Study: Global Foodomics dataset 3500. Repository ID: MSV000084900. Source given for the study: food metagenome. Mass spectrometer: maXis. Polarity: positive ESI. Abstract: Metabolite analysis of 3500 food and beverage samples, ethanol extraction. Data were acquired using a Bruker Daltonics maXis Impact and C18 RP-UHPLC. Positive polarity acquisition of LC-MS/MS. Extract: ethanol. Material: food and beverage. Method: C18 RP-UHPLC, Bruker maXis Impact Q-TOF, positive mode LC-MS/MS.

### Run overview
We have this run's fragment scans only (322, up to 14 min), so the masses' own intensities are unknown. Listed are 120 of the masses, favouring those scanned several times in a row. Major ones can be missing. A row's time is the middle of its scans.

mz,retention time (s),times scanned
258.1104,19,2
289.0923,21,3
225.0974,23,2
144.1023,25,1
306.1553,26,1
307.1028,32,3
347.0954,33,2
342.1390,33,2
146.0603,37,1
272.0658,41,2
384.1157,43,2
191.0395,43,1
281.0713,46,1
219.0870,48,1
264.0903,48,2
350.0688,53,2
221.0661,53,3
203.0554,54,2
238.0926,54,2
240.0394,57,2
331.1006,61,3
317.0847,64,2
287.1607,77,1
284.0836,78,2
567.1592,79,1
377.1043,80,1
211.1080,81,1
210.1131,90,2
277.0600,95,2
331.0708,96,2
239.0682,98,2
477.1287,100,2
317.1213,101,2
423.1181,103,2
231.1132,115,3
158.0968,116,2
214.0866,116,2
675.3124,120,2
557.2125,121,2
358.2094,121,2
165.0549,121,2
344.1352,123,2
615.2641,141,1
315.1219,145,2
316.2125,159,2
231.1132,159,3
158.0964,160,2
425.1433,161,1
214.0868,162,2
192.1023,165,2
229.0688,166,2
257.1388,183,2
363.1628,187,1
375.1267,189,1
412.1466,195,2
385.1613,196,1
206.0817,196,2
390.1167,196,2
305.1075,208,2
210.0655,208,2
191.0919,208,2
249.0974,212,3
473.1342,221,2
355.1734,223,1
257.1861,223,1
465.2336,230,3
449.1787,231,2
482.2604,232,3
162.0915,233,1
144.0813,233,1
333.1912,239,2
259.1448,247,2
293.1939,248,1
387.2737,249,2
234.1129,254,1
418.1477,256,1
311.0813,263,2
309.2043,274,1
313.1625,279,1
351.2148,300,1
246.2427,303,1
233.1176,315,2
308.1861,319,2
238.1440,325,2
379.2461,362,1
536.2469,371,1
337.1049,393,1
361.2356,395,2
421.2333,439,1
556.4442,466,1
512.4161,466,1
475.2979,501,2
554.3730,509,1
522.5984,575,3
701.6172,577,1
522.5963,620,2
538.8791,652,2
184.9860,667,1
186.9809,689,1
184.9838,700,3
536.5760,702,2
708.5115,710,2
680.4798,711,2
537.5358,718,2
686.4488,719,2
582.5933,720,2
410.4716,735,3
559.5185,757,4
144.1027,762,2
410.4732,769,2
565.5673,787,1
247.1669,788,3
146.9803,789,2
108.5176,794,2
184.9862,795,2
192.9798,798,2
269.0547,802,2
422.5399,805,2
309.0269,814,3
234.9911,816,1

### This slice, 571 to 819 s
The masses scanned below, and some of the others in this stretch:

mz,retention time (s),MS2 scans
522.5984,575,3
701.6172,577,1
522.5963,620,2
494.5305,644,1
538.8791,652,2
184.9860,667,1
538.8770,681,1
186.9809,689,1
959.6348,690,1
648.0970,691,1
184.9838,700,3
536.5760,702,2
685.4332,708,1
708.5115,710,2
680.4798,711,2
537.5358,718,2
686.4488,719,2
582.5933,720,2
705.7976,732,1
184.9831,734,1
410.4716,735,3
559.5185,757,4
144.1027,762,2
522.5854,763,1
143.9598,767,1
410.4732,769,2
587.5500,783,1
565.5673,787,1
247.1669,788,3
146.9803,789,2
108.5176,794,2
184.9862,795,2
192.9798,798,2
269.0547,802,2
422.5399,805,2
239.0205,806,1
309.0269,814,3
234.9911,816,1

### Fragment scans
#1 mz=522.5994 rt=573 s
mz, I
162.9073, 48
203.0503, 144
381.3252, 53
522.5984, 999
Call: The ion is C36H76N+. This scan alone may not settle the call.

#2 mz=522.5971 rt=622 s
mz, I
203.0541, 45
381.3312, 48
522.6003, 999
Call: The ion is C36H76N+. This scan alone may not settle the call.

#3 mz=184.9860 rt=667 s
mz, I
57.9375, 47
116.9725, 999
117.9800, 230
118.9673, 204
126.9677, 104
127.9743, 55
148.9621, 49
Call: Reads as inorganic or metal-containing ion.

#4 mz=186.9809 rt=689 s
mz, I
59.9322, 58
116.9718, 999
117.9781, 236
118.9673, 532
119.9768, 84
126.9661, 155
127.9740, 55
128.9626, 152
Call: Reads as inorganic or metal-containing ion.

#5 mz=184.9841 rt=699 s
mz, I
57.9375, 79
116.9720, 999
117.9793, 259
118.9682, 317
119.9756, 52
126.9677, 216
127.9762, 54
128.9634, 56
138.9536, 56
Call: Reads as inorganic or metal-containing ion.

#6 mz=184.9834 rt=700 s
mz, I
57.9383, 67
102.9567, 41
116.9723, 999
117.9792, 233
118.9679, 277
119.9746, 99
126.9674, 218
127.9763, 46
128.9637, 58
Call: Reads as inorganic or metal-containing ion.

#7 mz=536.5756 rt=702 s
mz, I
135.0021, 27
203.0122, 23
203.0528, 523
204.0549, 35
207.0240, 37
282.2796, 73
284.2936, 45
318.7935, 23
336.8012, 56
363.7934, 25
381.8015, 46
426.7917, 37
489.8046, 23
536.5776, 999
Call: Best ion formula, uncertain: C36H74NO+. This scan alone may not settle the call.

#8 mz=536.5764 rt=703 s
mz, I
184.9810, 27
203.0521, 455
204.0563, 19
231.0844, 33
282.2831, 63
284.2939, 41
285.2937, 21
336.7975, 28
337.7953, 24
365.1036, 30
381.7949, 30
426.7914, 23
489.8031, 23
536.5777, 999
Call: Best ion formula, uncertain: C36H74NO+. This scan alone may not settle the call.

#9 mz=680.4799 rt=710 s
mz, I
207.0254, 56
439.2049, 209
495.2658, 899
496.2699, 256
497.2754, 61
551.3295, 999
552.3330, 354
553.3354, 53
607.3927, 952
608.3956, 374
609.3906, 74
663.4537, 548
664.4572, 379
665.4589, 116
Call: Likely Tris(2,4-di-tert-butylphenyl)phosphate, CC(C)(C)c1ccc(OP(=O)(Oc2ccc(C(C)(C)C)cc2C(C)(C)C)Oc2ccc(C(C)(C)C)cc2C(C)(C)C)c(C(C)(C)C)c1 (C42H63O4P, [M+NH4]+). Likely class: Organic phosphoric acids and derivatives.
Assigned peaks:
439.2049: C26H32O4P+
495.2658: C30H40O4P+ loss of C12H27N
551.3295: C34H48O4P+ loss of C8H19N
607.3927: C38H56O4P+ loss of C4H11N
663.4537: C42H64O4P+ loss of NH3
Candidates for C42H63O4P [M+NH4]+, with the chance of each:
Tris(2,4-di-tert-butylphenyl)phosphate, CC(C)(C)c1ccc(OP(=O)(Oc2ccc(C(C)(C)C)cc2C(C)(C)C)Oc2ccc(C(C)(C)C)cc2C(C)(C)C)c(C(C)(C)C)c1: 0.80
none of these: 0.20

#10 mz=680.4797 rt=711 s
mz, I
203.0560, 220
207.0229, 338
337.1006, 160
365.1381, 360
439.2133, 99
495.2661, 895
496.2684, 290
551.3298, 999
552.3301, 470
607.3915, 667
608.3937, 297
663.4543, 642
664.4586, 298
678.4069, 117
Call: Likely Tris(2,4-di-tert-butylphenyl)phosphate, CC(C)(C)c1ccc(OP(=O)(Oc2ccc(C(C)(C)C)cc2C(C)(C)C)Oc2ccc(C(C)(C)C)cc2C(C)(C)C)c(C(C)(C)C)c1 (C42H63O4P, [M+NH4]+). Likely class: Organic phosphoric acids and derivatives.
Assigned peaks:
495.2661: C30H40O4P+ loss of C12H27N
551.3298: C34H48O4P+ loss of C8H19N
607.3915: C38H56O4P+ loss of C4H11N
663.4543: C42H64O4P+ loss of NH3
Candidates for C42H63O4P [M+NH4]+, with the chance of each:
Tris(2,4-di-tert-butylphenyl)phosphate, CC(C)(C)c1ccc(OP(=O)(Oc2ccc(C(C)(C)C)cc2C(C)(C)C)Oc2ccc(C(C)(C)C)cc2C(C)(C)C)c(C(C)(C)C)c1: 0.77
none of these: 0.23

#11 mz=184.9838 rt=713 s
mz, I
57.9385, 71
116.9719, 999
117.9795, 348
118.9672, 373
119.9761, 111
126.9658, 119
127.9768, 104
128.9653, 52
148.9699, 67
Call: Reads as inorganic or metal-containing ion.

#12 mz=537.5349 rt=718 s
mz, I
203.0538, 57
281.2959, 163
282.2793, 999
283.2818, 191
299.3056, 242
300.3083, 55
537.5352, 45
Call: [M+H]+ of C34H68N2O2; a weak lead is N-[2-(hexadecanoylamino)ethyl]hexadecanamide, CCCCCCCCCCCCCCCC(=O)NCCNC(=O)CCCCCCCCCCCCCCC or something close to it. Likely class: Fatty Acyls.
Assigned peaks:
281.2959: C18H37N2+
282.2793: C18H36NO+
299.3056: C18H39N2O+
537.5352: C34H69N2O2+ (precursor)

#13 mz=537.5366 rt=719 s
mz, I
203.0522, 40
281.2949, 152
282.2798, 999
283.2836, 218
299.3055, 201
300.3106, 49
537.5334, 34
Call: [M+H]+ of C34H68N2O2; a weak lead is N-[2-(hexadecanoylamino)ethyl]hexadecanamide, CCCCCCCCCCCCCCCC(=O)NCCNC(=O)CCCCCCCCCCCCCCC or something close to it. Likely class: Fatty Acyls.
Assigned peaks:
281.2949: C18H37N2+
282.2798: C18H36NO+
299.3055: C18H39N2O+
537.5334: C34H69N2O2+ (precursor)

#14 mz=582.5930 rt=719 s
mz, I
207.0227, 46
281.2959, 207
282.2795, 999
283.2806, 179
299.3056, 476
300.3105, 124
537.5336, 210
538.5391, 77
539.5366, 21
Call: Likely N-[2-(hexadecanoylamino)ethyl]octadecanamide, CCCCCCCCCCCCCCCCCC(=O)NCCNC(=O)CCCCCCCCCCCCCCC or a close isomer (C36H72N2O2, [M+NH4]+).
Assigned peaks:
281.2959: C18H37N2+
282.2795: C18H36NO+
299.3056: C18H39N2O+

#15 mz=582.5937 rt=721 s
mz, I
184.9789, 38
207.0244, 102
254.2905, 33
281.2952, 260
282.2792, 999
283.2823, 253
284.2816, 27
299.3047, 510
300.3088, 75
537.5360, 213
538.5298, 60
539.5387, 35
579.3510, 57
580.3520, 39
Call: Likely N-[2-(hexadecanoylamino)ethyl]octadecanamide, CCCCCCCCCCCCCCCCCC(=O)NCCNC(=O)CCCCCCCCCCCCCCC or a close isomer (C36H72N2O2, [M+NH4]+).
Assigned peaks:
281.2952: C18H37N2+
282.2792: C18H36NO+
537.5360: C34H69N2O2+ loss of C2H7N
538.5298: C33H68N3O2+ loss of C3H8

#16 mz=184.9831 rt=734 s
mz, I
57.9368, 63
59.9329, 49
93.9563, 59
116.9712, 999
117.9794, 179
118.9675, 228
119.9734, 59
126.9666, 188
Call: Reads as inorganic or metal-containing ion.

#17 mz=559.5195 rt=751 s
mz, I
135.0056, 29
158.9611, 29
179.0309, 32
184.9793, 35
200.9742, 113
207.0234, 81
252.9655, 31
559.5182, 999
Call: Reads as inorganic or metal-containing ion. This scan alone may not settle the call.

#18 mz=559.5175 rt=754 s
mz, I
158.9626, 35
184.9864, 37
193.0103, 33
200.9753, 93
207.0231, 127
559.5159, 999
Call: Reads as inorganic or metal-containing ion. This scan alone may not settle the call.

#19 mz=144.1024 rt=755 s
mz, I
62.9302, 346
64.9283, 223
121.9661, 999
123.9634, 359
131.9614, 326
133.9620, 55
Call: Reads as inorganic or metal-containing ion.

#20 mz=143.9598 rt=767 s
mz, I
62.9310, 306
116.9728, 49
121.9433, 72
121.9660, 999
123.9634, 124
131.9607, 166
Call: Reads as inorganic or metal-containing ion.

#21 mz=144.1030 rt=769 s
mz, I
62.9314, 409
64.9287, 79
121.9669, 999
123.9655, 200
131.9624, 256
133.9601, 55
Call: Reads as inorganic or metal-containing ion.

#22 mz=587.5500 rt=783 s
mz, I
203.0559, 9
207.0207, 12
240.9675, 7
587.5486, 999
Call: The ion is C36H72N2NaO2+. This ion alone may not settle the call.

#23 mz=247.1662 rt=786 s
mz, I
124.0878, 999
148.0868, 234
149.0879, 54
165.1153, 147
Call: Best ion formula, uncertain: C12H19N6+.
Assigned peaks:
124.0878: C6H10N3+ loss of C6H9N3
148.0868: C8H10N3+ loss of C4H9N3

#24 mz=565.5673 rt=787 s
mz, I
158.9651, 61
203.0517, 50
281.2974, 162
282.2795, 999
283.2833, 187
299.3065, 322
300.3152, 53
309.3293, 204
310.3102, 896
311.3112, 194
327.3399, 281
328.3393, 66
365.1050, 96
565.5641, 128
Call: Likely N-[2-(hexadecanoylamino)ethyl]octadecanamide, CCCCCCCCCCCCCCCCCC(=O)NCCNC(=O)CCCCCCCCCCCCCCC or a close isomer (C36H72N2O2, [M+H]+). Likely class: Fatty Acyls. This scan alone may not settle the call.
Assigned peaks:
282.2795: C18H36NO+
299.3065: C18H39N2O+
310.3102: C20H40NO+
565.5641: C36H73N2O2+ (precursor)

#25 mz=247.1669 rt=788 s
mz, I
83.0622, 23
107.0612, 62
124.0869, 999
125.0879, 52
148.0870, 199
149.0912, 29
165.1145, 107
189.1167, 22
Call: Best ion formula, uncertain: C12H19N6+.
Assigned peaks:
107.0612: C6H7N2+ loss of C6H12N4
124.0869: C6H10N3+ loss of C6H9N3
148.0870: C8H10N3+ loss of C4H9N3
165.1145: C8H13N4+ loss of C4H6N2

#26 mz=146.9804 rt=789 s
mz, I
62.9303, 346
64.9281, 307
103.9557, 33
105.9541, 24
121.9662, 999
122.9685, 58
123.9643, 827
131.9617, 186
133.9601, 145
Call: Reads as inorganic or metal-containing ion.

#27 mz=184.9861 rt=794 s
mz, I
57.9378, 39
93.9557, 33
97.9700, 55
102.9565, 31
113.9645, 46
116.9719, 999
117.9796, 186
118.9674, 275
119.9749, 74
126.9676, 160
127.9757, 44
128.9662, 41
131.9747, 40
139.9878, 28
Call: Reads as inorganic or metal-containing ion.

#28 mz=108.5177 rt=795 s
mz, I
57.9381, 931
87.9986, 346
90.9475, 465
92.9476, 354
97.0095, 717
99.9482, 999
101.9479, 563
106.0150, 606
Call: Reads as inorganic or metal-containing ion. This scan alone may not settle the call.

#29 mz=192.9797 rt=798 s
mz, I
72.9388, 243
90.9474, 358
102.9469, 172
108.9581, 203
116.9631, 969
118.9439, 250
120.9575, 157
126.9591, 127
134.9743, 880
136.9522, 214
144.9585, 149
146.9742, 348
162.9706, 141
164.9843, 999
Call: Reads as inorganic or metal-containing ion.

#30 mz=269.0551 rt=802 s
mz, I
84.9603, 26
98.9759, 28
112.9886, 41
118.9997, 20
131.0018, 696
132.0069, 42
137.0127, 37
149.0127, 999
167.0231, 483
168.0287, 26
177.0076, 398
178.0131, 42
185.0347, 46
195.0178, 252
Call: Reads as metal adduct ion.

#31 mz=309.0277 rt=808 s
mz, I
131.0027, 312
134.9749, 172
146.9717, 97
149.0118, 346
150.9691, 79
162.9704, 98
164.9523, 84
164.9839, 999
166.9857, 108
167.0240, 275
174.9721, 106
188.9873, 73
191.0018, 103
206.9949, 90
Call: Reads as metal adduct ion.

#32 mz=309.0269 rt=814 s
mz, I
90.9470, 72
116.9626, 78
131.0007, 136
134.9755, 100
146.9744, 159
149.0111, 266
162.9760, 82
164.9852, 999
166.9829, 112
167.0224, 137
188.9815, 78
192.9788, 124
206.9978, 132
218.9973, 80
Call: Reads as metal adduct ion.

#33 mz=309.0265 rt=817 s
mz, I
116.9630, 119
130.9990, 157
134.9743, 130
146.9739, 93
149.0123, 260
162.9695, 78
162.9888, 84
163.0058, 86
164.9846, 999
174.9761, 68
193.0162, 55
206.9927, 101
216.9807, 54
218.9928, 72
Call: Reads as metal adduct ion.

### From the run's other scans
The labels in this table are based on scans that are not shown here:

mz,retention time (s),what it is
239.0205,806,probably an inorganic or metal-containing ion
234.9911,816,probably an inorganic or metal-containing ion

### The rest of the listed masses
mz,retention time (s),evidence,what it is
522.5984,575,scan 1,probably C36H76N+
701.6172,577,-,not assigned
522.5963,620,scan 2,probably C36H76N+
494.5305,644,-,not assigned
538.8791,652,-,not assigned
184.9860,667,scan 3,probably an inorganic or metal-containing ion
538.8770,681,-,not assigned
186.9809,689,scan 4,probably an inorganic or metal-containing ion
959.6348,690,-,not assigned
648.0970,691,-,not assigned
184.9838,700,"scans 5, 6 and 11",probably an inorganic or metal-containing ion
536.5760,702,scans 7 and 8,tentatively C36H74NO+
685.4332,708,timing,"probably [M+Na]+ of the molecule that gives 680.4798 (likely Tris(2,4-di-tert-butylphenyl)phosphate), usually a lab contaminant"
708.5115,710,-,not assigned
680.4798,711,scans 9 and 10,"likely Tris(2,4-di-tert-butylphenyl)phosphate, C42H63O4P [M+NH4]+, usually a lab contaminant"
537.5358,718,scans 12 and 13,"tentatively N-[2-(hexadecanoylamino)ethyl]hexadecanamide or an isomer, C34H68N2O2 [M+H]+, usually a lab contaminant"
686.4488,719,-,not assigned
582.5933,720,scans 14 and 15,"likely N-[2-(hexadecanoylamino)ethyl]octadecanamide or an isomer, C36H72N2O2 [M+NH4]+, usually a lab contaminant"
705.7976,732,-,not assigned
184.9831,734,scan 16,probably an inorganic or metal-containing ion
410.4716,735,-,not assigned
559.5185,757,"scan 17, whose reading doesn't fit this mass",not assigned
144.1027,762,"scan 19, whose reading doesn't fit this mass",not assigned
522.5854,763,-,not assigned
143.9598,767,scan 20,probably an inorganic or metal-containing ion
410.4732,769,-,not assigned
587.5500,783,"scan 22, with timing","probably [M+Na]+ of the molecule that gives 565.5673 (likely N-[2-(hexadecanoylamino)ethyl]octadecanamide or an isomer), usually a lab contaminant"
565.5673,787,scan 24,"likely N-[2-(hexadecanoylamino)ethyl]octadecanamide or an isomer, C36H72N2O2 [M+H]+, usually a lab contaminant"
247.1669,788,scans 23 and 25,tentatively C12H19N6+
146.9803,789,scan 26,probably an inorganic or metal-containing ion
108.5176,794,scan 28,probably an inorganic or metal-containing ion
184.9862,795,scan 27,probably an inorganic or metal-containing ion
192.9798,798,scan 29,probably an inorganic or metal-containing ion
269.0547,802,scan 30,probably a metal adduct ion
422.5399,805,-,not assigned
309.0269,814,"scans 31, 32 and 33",probably a metal adduct ion

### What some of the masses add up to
- At 711 s, 2 masses probably come from one molecule, likely Tris(2,4-di-tert-butylphenyl)phosphate (C42H63O4P), usually a lab contaminant: 680.4798 [M+NH4]+ and 685.4332 [M+Na]+.
- At 787 s, 2 masses probably come from one molecule, likely N-[2-(hexadecanoylamino)ethyl]octadecanamide or an isomer (C36H72N2O2), usually a lab contaminant: 565.5673 [M+H]+ and 587.5500 [M+Na]+.